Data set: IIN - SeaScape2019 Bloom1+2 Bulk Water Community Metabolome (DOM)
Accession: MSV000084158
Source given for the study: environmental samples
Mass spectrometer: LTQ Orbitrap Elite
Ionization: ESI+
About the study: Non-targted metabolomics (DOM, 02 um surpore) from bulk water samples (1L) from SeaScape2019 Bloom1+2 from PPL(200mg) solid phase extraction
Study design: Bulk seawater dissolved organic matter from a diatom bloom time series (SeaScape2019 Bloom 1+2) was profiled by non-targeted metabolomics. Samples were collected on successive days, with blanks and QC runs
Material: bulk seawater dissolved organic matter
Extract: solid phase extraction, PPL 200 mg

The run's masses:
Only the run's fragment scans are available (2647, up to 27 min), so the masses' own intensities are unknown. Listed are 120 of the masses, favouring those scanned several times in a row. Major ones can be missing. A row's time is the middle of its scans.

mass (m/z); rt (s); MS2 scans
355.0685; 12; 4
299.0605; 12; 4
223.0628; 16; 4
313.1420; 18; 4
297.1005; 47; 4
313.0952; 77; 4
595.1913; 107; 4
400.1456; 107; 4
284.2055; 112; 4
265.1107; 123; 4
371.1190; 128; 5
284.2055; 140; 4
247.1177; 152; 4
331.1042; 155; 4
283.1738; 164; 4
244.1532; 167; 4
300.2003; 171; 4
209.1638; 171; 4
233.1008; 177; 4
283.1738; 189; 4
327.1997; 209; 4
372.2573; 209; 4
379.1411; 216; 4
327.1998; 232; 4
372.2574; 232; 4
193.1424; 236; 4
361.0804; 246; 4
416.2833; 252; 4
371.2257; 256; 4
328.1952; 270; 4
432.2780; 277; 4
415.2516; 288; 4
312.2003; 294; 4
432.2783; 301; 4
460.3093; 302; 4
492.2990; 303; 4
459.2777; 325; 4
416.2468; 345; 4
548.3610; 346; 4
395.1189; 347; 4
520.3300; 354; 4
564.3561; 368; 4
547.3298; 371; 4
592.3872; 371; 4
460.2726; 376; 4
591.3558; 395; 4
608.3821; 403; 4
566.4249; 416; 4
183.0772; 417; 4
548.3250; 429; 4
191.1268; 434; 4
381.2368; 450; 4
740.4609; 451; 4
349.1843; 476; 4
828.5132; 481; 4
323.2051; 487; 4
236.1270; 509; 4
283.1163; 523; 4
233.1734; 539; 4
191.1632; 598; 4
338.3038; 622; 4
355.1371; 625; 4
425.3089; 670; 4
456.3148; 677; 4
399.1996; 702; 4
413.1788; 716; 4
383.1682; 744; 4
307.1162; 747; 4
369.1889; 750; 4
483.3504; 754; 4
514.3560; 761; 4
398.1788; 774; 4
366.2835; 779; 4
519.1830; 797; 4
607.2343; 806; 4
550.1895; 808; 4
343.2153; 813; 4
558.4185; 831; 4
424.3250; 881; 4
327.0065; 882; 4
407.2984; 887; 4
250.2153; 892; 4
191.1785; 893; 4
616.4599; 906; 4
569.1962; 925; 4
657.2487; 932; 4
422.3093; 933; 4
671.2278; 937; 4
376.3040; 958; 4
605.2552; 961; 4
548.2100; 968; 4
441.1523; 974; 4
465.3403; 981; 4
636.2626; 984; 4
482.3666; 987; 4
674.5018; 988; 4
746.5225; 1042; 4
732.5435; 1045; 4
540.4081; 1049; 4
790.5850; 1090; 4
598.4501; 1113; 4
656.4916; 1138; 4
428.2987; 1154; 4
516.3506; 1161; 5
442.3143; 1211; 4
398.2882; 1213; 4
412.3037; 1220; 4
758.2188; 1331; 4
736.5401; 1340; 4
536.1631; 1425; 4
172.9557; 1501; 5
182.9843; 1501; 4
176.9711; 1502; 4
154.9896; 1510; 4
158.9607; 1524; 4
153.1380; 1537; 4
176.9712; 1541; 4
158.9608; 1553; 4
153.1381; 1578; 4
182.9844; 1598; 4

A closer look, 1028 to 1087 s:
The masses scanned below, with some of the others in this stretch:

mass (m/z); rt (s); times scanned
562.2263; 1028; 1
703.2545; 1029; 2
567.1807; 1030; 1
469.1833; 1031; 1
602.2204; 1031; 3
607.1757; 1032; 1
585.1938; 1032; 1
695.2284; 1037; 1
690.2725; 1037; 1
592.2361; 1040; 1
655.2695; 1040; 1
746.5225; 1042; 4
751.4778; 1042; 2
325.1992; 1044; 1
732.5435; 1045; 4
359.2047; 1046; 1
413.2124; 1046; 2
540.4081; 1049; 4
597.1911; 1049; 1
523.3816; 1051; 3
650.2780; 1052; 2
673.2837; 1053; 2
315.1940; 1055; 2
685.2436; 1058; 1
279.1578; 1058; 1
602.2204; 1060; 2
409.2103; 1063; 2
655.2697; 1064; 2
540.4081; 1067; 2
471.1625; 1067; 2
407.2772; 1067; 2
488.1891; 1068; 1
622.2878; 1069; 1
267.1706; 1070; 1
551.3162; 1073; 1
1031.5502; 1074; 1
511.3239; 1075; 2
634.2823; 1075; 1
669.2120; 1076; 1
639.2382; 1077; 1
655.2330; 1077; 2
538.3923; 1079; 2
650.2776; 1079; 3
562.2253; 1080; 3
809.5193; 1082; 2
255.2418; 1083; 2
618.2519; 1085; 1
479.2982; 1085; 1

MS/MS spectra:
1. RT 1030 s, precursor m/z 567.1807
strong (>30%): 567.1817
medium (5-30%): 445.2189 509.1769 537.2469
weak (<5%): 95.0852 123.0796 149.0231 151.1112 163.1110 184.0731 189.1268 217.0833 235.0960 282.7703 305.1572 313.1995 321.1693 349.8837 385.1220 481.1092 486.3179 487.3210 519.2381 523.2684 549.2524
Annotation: Ion formula probably C28H32NaO11+. Estimated probability 0.83.
Peak formulas, by exact mass: 567.1817: precursor | 509.1769: C26H30NaO9+ loss of C2H2O2 | 481.1092: C23H22NaO10+ loss of C5H10O | 321.1693: C18H25O5+ | 235.0960: C13H15O4+ | 217.0833: C11H14NaO3+ | 189.1268: C13H17O+ | 163.1110: C11H15O+ | 151.1112: C10H15O+ | 149.0231: C8H5O3+ | 123.0796: C8H11O+ | 95.0852: C7H11+

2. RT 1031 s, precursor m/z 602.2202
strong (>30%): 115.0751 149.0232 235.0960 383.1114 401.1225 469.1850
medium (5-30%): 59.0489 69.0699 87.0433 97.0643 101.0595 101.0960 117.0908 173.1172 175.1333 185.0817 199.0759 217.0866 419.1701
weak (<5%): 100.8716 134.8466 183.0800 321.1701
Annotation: Likely formula C30H32O12 ([M+NH4]+, ion C30H36NO12+). This scan alone may not settle the call. Estimated probability 0.92.
Peak formulas, by exact mass: 469.1850: C26H29O8+ loss of C4H7NO4 | 419.1701: C22H27O8+ loss of C8H9NO4 | 401.1225: C21H21O8+ | 383.1114: C21H19O7+ | 235.0960: C13H15O4+ | 183.0800: C13H11O+ | 175.1333: C9H19O3+ | 173.1172: C9H17O3+ | 149.0232: C8H5O3+ | 117.0908: C6H13O2+ | 115.0751: C6H11O2+ | 101.0960: C6H13O+ | 101.0595: C5H9O2+ | 97.0643: C6H9O+ | 87.0433: C4H7O2+ | 69.0699: C5H9+ | 59.0489: C3H7O+
Structure candidates for C30H32O12 [M+NH4]+, most likely first: CC(C)(COC(=O)C=CC(=O)O)COC(=O)c1ccc(C(=O)OCC(C)(C)COC(=O)c2ccc(C(=O)O)cc2)cc1 (in silico) 0.11 | not listed 0.89

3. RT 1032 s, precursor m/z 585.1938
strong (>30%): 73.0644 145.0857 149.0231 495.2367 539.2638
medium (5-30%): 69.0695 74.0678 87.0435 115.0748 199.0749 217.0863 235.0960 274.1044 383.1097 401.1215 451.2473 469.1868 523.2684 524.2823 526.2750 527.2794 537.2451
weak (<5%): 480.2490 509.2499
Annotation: Ion formula probably C30H33O12+. This ion alone may not settle the call. Estimated probability 0.65.
Peak formulas, by exact mass: 401.1215: C21H21O8+ loss of C9H12O4 | 274.1044: C12H18O7+• | 235.0960: C13H15O4+ | 217.0863: C13H13O3+ | 199.0749: C13H11O2+ | 149.0231: C8H5O3+ | 145.0857: C7H13O3+ | 115.0748: C6H11O2+ | 87.0435: C4H7O2+ | 73.0644: C4H9O+ | 69.0695: C5H9+

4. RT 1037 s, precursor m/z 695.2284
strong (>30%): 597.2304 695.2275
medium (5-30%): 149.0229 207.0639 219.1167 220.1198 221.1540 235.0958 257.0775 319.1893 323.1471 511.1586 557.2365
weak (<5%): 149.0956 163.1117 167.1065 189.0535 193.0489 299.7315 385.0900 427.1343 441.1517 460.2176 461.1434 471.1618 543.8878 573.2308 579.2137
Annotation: Likely formula C34H40O14 ([M+Na]+, ion C34H40NaO14+). Estimated probability 0.82.
Peak formulas, by exact mass: 695.2275: precursor | 557.2365: C30H37O10+ loss of C4H3NaO4 | 511.1586: C27H27O10+ loss of C7H13NaO4 | 471.1618: C23H28NaO9+ | 461.1434: C23H25O10+ | 427.1343: C21H24NaO8+ | 385.0900: C20H17O8+ | 323.1471: C17H23O6+ | 319.1893: C19H27O4+ | 257.0775: C13H14NaO4+ | 235.0958: C13H15O4+ | 221.1540: C14H21O2+ | 219.1167: C17H15+ | 207.0639: C11H11O4+ | 193.0489: C10H9O4+ | 189.0535: C11H9O3+ | 167.1065: C10H15O2+ | 163.1117: C11H15O+ | 149.0956: C10H13O+ | 149.0229: C8H5O3+

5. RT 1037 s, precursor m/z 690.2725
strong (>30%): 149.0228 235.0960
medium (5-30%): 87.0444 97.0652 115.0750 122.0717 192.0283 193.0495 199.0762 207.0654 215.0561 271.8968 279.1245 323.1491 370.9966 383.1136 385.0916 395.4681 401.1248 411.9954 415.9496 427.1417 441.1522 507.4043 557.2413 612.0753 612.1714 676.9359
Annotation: Comes out with scan 4, and together they fit one molecule, C34H40O14, as [M+Na]+ there and [M+NH4]+ here. That would make the ion C34H44NO14+.
Peak formulas, by exact mass: 441.1522: C24H25O8+ | 385.0916: C20H17O8+ | 323.1491: C17H23O6+ | 279.1245: C18H17NO2+• | 235.0960: C13H15O4+ | 207.0654: C11H11O4+ | 193.0495: C10H9O4+ | 192.0283: C9H6NO4+ | 149.0228: C8H5O3+ | 115.0750: C6H11O2+ | 97.0652: C6H9O+ | 87.0444: C4H7O2+

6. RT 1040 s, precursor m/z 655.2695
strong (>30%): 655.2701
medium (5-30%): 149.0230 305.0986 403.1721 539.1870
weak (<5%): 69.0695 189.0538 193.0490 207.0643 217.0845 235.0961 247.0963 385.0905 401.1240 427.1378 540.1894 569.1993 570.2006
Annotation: Ion formula probably C33H44NaO12+. Estimated probability 0.65.
Peak formulas, by exact mass: 655.2701: precursor | 539.1870: C27H32NaO10+ loss of C6H12O2 | 427.1378: C23H23O8+ | 403.1721: C20H28NaO7+ | 385.0905: C20H17O8+ | 305.0986: C14H18NaO6+ | 247.0963: C14H15O4+ | 235.0961: C13H15O4+ | 217.0845: C13H13O3+ | 207.0643: C11H11O4+ | 193.0490: C10H9O4+ | 189.0538: C11H9O3+ | 149.0230: C8H5O3+ | 69.0695: C5H9+

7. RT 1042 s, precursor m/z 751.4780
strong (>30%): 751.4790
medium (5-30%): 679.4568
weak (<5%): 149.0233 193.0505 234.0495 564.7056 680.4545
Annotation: Ion formula probably C44H68N2O6P+. This scan alone may not settle the call. Estimated probability 0.72.
Peak formulas, by exact mass: 751.4790: precursor | 679.4568: C41H64N2O4P+ loss of C3H4O2 | 149.0233: C8H5O3+

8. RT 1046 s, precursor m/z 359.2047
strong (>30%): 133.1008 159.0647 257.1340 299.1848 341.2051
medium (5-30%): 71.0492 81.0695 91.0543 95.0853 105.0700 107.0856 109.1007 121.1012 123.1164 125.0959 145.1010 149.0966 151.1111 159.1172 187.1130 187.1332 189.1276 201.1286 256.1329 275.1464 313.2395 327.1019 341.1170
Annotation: Ion formula probably C18H31O7+. Estimated probability 0.83.
Peak formulas, by exact mass: 299.1848: C16H27O5+ loss of C2H4O2 | 189.1276: C13H17O+ | 187.1332: C10H19O3+ loss of C8H12O4 | 159.1172: C12H15+ | 159.0647: C7H11O4+ | 151.1111: C10H15O+ | 149.0966: C10H13O+ | 145.1010: C11H13+ | 133.1008: C10H13+ | 125.0959: C8H13O+ | 123.1164: C9H15+ | 121.1012: C9H13+ | 109.1007: C8H13+ | 107.0856: C8H11+ | 105.0700: C8H9+ | 95.0853: C7H11+ | 91.0543: C7H7+ | 81.0695: C6H9+ | 71.0492: C4H7O+

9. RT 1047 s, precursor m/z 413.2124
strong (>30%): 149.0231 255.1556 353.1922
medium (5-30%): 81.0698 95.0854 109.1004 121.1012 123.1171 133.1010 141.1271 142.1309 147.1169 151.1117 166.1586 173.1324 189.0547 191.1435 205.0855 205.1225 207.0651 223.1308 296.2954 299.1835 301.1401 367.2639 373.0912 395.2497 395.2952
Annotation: Candidate ion formulas, none certain: C19H34NaO8+, score 0.30. Neutral losses: C2H4O2 to 353.1922. By mass alone: 173.1324 C13H17+, 166.1586 C11H20N+, 151.1117 C10H15O+, 147.1169 C11H15+, 141.1271 C9H17O+, 133.1010 C10H13+, 123.1171 C9H15+, 121.1012 C9H13+, 109.1004 C8H13+, 95.0854 C7H11+, 81.0698 C6H9+.

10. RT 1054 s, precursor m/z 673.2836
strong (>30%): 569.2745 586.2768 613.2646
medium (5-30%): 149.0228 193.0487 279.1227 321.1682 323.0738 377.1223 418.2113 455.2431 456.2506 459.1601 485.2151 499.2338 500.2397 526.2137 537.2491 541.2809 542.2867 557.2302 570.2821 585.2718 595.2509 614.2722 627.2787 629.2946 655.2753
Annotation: Candidate ion formulas, none certain: C36H41N4O9+, score 0.37. Neutral losses: H2O to 655.2753, CO2 to 629.2946, C2H4O2 to 613.2646.

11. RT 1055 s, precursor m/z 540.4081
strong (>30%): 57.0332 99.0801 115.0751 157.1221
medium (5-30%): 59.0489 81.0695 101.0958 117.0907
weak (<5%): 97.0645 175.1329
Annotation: Likely formula C27H54O9 ([M+NH4]+, ion C27H58NO9+). Estimated probability 0.90. Class: Organooxygen compounds.
Peak formulas, by exact mass: 175.1329: C9H19O3+ | 157.1221: C9H17O2+ | 117.0907: C6H13O2+ | 115.0751: C6H11O2+ | 101.0958: C6H13O+ | 99.0801: C6H11O+ | 97.0645: C6H9O+ | 81.0695: C6H9+ | 59.0489: C3H7O+ | 57.0332: C3H5O+
Structure candidates for C27H54O9 [M+NH4]+, most likely first: C=CCOCC(C)OCC(C)OCC(C)OCC(C)OCC(C)OCC(C)OCC(C)OCC(C)O (in silico) 0.19 | C=CCOC(C)COC(C)COC(C)COC(C)COC(C)COC(C)COC(C)COC(C)CO (in silico) 0.03 | not listed 0.78

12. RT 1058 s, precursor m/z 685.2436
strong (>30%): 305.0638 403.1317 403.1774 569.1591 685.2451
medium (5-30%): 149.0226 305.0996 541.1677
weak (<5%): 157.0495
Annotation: Likely formula C33H42O14 ([M+Na]+, ion C33H42NaO14+).

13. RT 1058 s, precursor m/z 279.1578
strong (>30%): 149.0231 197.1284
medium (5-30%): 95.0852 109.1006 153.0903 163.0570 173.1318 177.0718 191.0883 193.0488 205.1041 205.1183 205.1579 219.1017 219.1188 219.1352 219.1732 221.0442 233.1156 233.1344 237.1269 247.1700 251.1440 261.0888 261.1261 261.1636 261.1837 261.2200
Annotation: Ion formula C16H23O4+; adduct and structure open.

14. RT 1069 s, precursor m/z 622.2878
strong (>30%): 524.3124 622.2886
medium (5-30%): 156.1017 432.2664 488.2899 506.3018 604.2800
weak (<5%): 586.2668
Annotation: Neutral losses: H3PO4 to 524.3124. By mass alone: 156.1017 C8H14NO2+.

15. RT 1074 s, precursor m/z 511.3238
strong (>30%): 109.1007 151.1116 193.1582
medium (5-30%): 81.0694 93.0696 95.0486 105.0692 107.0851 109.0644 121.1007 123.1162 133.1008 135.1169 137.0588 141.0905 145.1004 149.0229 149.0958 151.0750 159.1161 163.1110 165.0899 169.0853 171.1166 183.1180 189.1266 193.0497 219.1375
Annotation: Likely formula C28H46O8 ([M+H]+, ion C28H47O8+). Estimated probability 0.88.
Peak formulas, by exact mass: 219.1375: C14H19O2+ | 193.1582: C13H21O+ | 193.0497: C10H9O4+ | 189.1266: C13H17O+ | 171.1166: C13H15+ | 169.0853: C9H13O3+ | 165.0899: C10H13O2+ | 163.1110: C11H15O+ | 159.1161: C12H15+ | 151.1116: C10H15O+ | 151.0750: C9H11O2+ | 149.0958: C10H13O+ | 149.0229: C8H5O3+ | 145.1004: C11H13+ | 141.0905: C8H13O2+ | 137.0588: C8H9O2+ | 135.1169: C10H15+ | 133.1008: C10H13+ | 123.1162: C9H15+ | 121.1007: C9H13+ | 109.1007: C8H13+ | 109.0644: C7H9O+ | 107.0851: C8H11+ | 105.0692: C8H9+ | 95.0486: C6H7O+ | 93.0696: C7H9+ | 81.0694: C6H9+

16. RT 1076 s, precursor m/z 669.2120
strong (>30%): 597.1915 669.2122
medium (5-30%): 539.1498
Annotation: Ion formula probably C32H38NaO14+. Estimated probability 0.64.
Peak formulas, by exact mass: 669.2122: precursor | 597.1915: C29H34NaO12+ loss of C3H4O2 | 539.1498: C26H28NaO11+ loss of C6H10O3

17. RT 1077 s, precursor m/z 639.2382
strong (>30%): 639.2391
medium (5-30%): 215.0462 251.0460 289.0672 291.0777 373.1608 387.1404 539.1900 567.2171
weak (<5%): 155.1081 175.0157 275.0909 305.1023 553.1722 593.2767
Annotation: Likely formula C32H40O12 ([M+Na]+, ion C32H40NaO12+). Estimated probability 0.73.
Peak formulas, by exact mass: 639.2391: precursor | 567.2171: C29H36NaO10+ loss of C3H4O2 | 539.1900: C29H31O10+ | 387.1404: C19H24NaO7+ | 373.1608: C19H26NaO6+ | 289.0672: C13H14NaO6+ | 275.0909: C15H15O5+ | 215.0462: C14H8NaO+

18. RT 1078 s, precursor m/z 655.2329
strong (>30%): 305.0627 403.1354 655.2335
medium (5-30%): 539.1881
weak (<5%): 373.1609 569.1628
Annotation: Ion formula probably C32H40NaO13+. Estimated probability 0.69.
Peak formulas, by exact mass: 655.2335: precursor | 403.1354: C19H24NaO8+ | 373.1609: C19H26NaO6+ | 305.0627: C13H14NaO7+

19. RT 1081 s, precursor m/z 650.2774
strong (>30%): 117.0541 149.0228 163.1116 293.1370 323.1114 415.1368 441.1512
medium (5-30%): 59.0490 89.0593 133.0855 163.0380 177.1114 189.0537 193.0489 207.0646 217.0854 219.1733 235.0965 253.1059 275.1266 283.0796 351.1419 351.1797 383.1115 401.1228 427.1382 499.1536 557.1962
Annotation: Likely formula C32H40O13 ([M+NH4]+, ion C32H44NO13+). Estimated probability 0.80.
Peak formulas, by exact mass: 427.1382: C23H23O8+ | 415.1368: C22H23O8+ | 401.1228: C21H21O8+ | 383.1115: C21H19O7+ | 351.1797: C19H27O6+ | 351.1419: C18H23O7+ | 323.1114: C16H19O7+ | 293.1370: C16H21O5+ | 283.0796: C13H15O7+ | 275.1266: C16H19O4+ | 253.1059: C13H17O5+ | 235.0965: C13H15O4+ | 219.1733: C15H23O+ | 217.0854: C13H13O3+ | 207.0646: C11H11O4+ | 193.0489: C10H9O4+ | 189.0537: C11H9O3+ | 177.1114: C8H17O4+ | 163.1116: C11H15O+ | 163.0380: C9H7O3+ | 149.0228: C8H5O3+ | 133.0855: C6H13O3+ | 117.0541: C5H9O3+ | 89.0593: C4H9O2+ | 59.0490: C3H7O+

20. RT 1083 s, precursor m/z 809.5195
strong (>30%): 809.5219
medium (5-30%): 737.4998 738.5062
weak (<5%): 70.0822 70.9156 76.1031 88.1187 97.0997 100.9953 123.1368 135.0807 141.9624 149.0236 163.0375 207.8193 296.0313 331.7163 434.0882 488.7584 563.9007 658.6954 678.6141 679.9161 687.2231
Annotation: Likely formula C39H78O15 ([M+Na]+, ion C39H78NaO15+). This ion alone may not settle the call. Estimated probability 0.71.
Peak formulas, by exact mass: 809.5219: precursor | 737.4998: C36H74NaO13+ loss of C3H4O2 | 149.0236: C8H5O3+ | 135.0807: C9H11O+

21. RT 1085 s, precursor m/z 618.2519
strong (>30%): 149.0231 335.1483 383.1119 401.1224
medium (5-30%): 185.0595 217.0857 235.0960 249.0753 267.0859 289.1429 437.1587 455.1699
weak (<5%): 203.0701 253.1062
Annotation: Likely formula C31H36O12 ([M+NH4]+, ion C31H40NO12+). Estimated probability 0.87.
Peak formulas, by exact mass: 455.1699: C25H27O8+ loss of C6H13NO4 | 437.1587: C25H25O7+ loss of C6H15NO5 | 401.1224: C21H21O8+ | 383.1119: C21H19O7+ | 335.1483: C18H23O6+ | 289.1429: C17H21O4+ | 267.0859: C13H15O6+ | 253.1062: C13H17O5+ | 249.0753: C13H13O5+ | 235.0960: C13H15O4+ | 217.0857: C13H13O3+ | 203.0701: C12H11O3+ | 185.0595: C12H9O2+ | 149.0231: C8H5O3+

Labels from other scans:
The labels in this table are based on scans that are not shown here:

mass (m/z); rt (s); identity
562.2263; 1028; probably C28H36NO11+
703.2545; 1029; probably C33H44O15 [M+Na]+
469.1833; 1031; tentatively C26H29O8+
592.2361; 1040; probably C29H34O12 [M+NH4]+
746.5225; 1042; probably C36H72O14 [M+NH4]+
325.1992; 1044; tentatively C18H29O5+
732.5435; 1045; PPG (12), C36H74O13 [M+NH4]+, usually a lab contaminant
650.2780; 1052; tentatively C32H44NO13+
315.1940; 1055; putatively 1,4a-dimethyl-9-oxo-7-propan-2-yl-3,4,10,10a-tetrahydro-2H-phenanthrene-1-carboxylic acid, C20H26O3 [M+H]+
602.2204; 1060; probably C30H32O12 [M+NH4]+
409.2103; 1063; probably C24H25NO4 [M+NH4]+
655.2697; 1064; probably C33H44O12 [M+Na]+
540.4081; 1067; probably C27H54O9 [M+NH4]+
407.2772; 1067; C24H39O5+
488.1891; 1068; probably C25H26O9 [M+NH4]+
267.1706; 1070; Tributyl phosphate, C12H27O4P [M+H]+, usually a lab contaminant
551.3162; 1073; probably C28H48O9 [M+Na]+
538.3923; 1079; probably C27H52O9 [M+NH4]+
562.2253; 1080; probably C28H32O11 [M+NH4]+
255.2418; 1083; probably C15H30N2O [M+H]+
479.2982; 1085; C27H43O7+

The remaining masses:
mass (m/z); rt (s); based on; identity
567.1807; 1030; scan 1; tentatively C28H32NaO11+
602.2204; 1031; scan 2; probably C30H32O12 [M+NH4]+
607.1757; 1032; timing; probably [M+Na]+ of the molecule that gives 602.2204 (C30H32O12)
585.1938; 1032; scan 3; tentatively C30H33O12+
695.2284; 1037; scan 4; probably C34H40O14 [M+Na]+
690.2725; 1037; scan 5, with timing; probably [M+NH4]+ of the molecule that gives 695.2284 (C34H40O14)
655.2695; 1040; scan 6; tentatively C33H44NaO12+
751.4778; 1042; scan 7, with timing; tentatively C44H68N2O6P+, though it may just be [M+Na]+ of the molecule that gives 746.5225 (C36H72O14)
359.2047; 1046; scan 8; tentatively C18H31O7+
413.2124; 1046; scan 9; not assigned
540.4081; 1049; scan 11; probably C27H54O9 [M+NH4]+
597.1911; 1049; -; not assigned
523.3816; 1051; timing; probably [M+H]+ of the molecule that gives 540.4081 (C27H54O9)
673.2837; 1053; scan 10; not assigned
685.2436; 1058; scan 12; probably C33H42O14 [M+Na]+
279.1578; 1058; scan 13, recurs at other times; probably C16H23O4+ (perhaps background, or a peak's tail)
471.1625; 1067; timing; probably [M+H]+ of the molecule that gives 488.1891 (C25H26O9)
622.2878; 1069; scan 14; not assigned
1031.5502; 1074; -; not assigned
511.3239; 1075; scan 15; probably C28H46O8 [M+H]+
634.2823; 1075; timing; probably [M+NH4]+ of the molecule that gives 639.2382 (C32H40O12)
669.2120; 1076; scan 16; tentatively C32H38NaO14+
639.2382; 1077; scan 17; probably C32H40O12 [M+Na]+
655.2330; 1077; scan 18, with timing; probably [M+Na]+ of the molecule that gives 650.2776 (C32H40O13)
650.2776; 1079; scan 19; probably C32H40O13 [M+NH4]+
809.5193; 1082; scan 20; probably C39H78O15 [M+Na]+
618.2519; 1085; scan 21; probably C31H36O12 [M+NH4]+

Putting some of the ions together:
- At 1031 s, 2 masses probably come from one molecule, C30H32O12: 602.2204 [M+NH4]+ and 607.1757 [M+Na]+.
- At 1037 s, 2 masses probably come from one molecule, C34H40O14: 695.2284 [M+Na]+ and 690.2725 [M+NH4]+.
- At 1049 s, 2 masses probably come from one molecule, C27H54O9: 540.4081 [M+NH4]+ and 523.3816 [M+H]+.
- At 1068 s, 2 masses probably come from one molecule, C25H26O9: 488.1891 [M+NH4]+ and 471.1625 [M+H]+.
- At 1077 s, 2 masses probably come from one molecule, C32H40O12: 639.2382 [M+Na]+ and 634.2823 [M+NH4]+.
- At 1079 s, 2 masses probably come from one molecule, C32H40O13: 650.2776 [M+NH4]+ and 655.2330 [M+Na]+.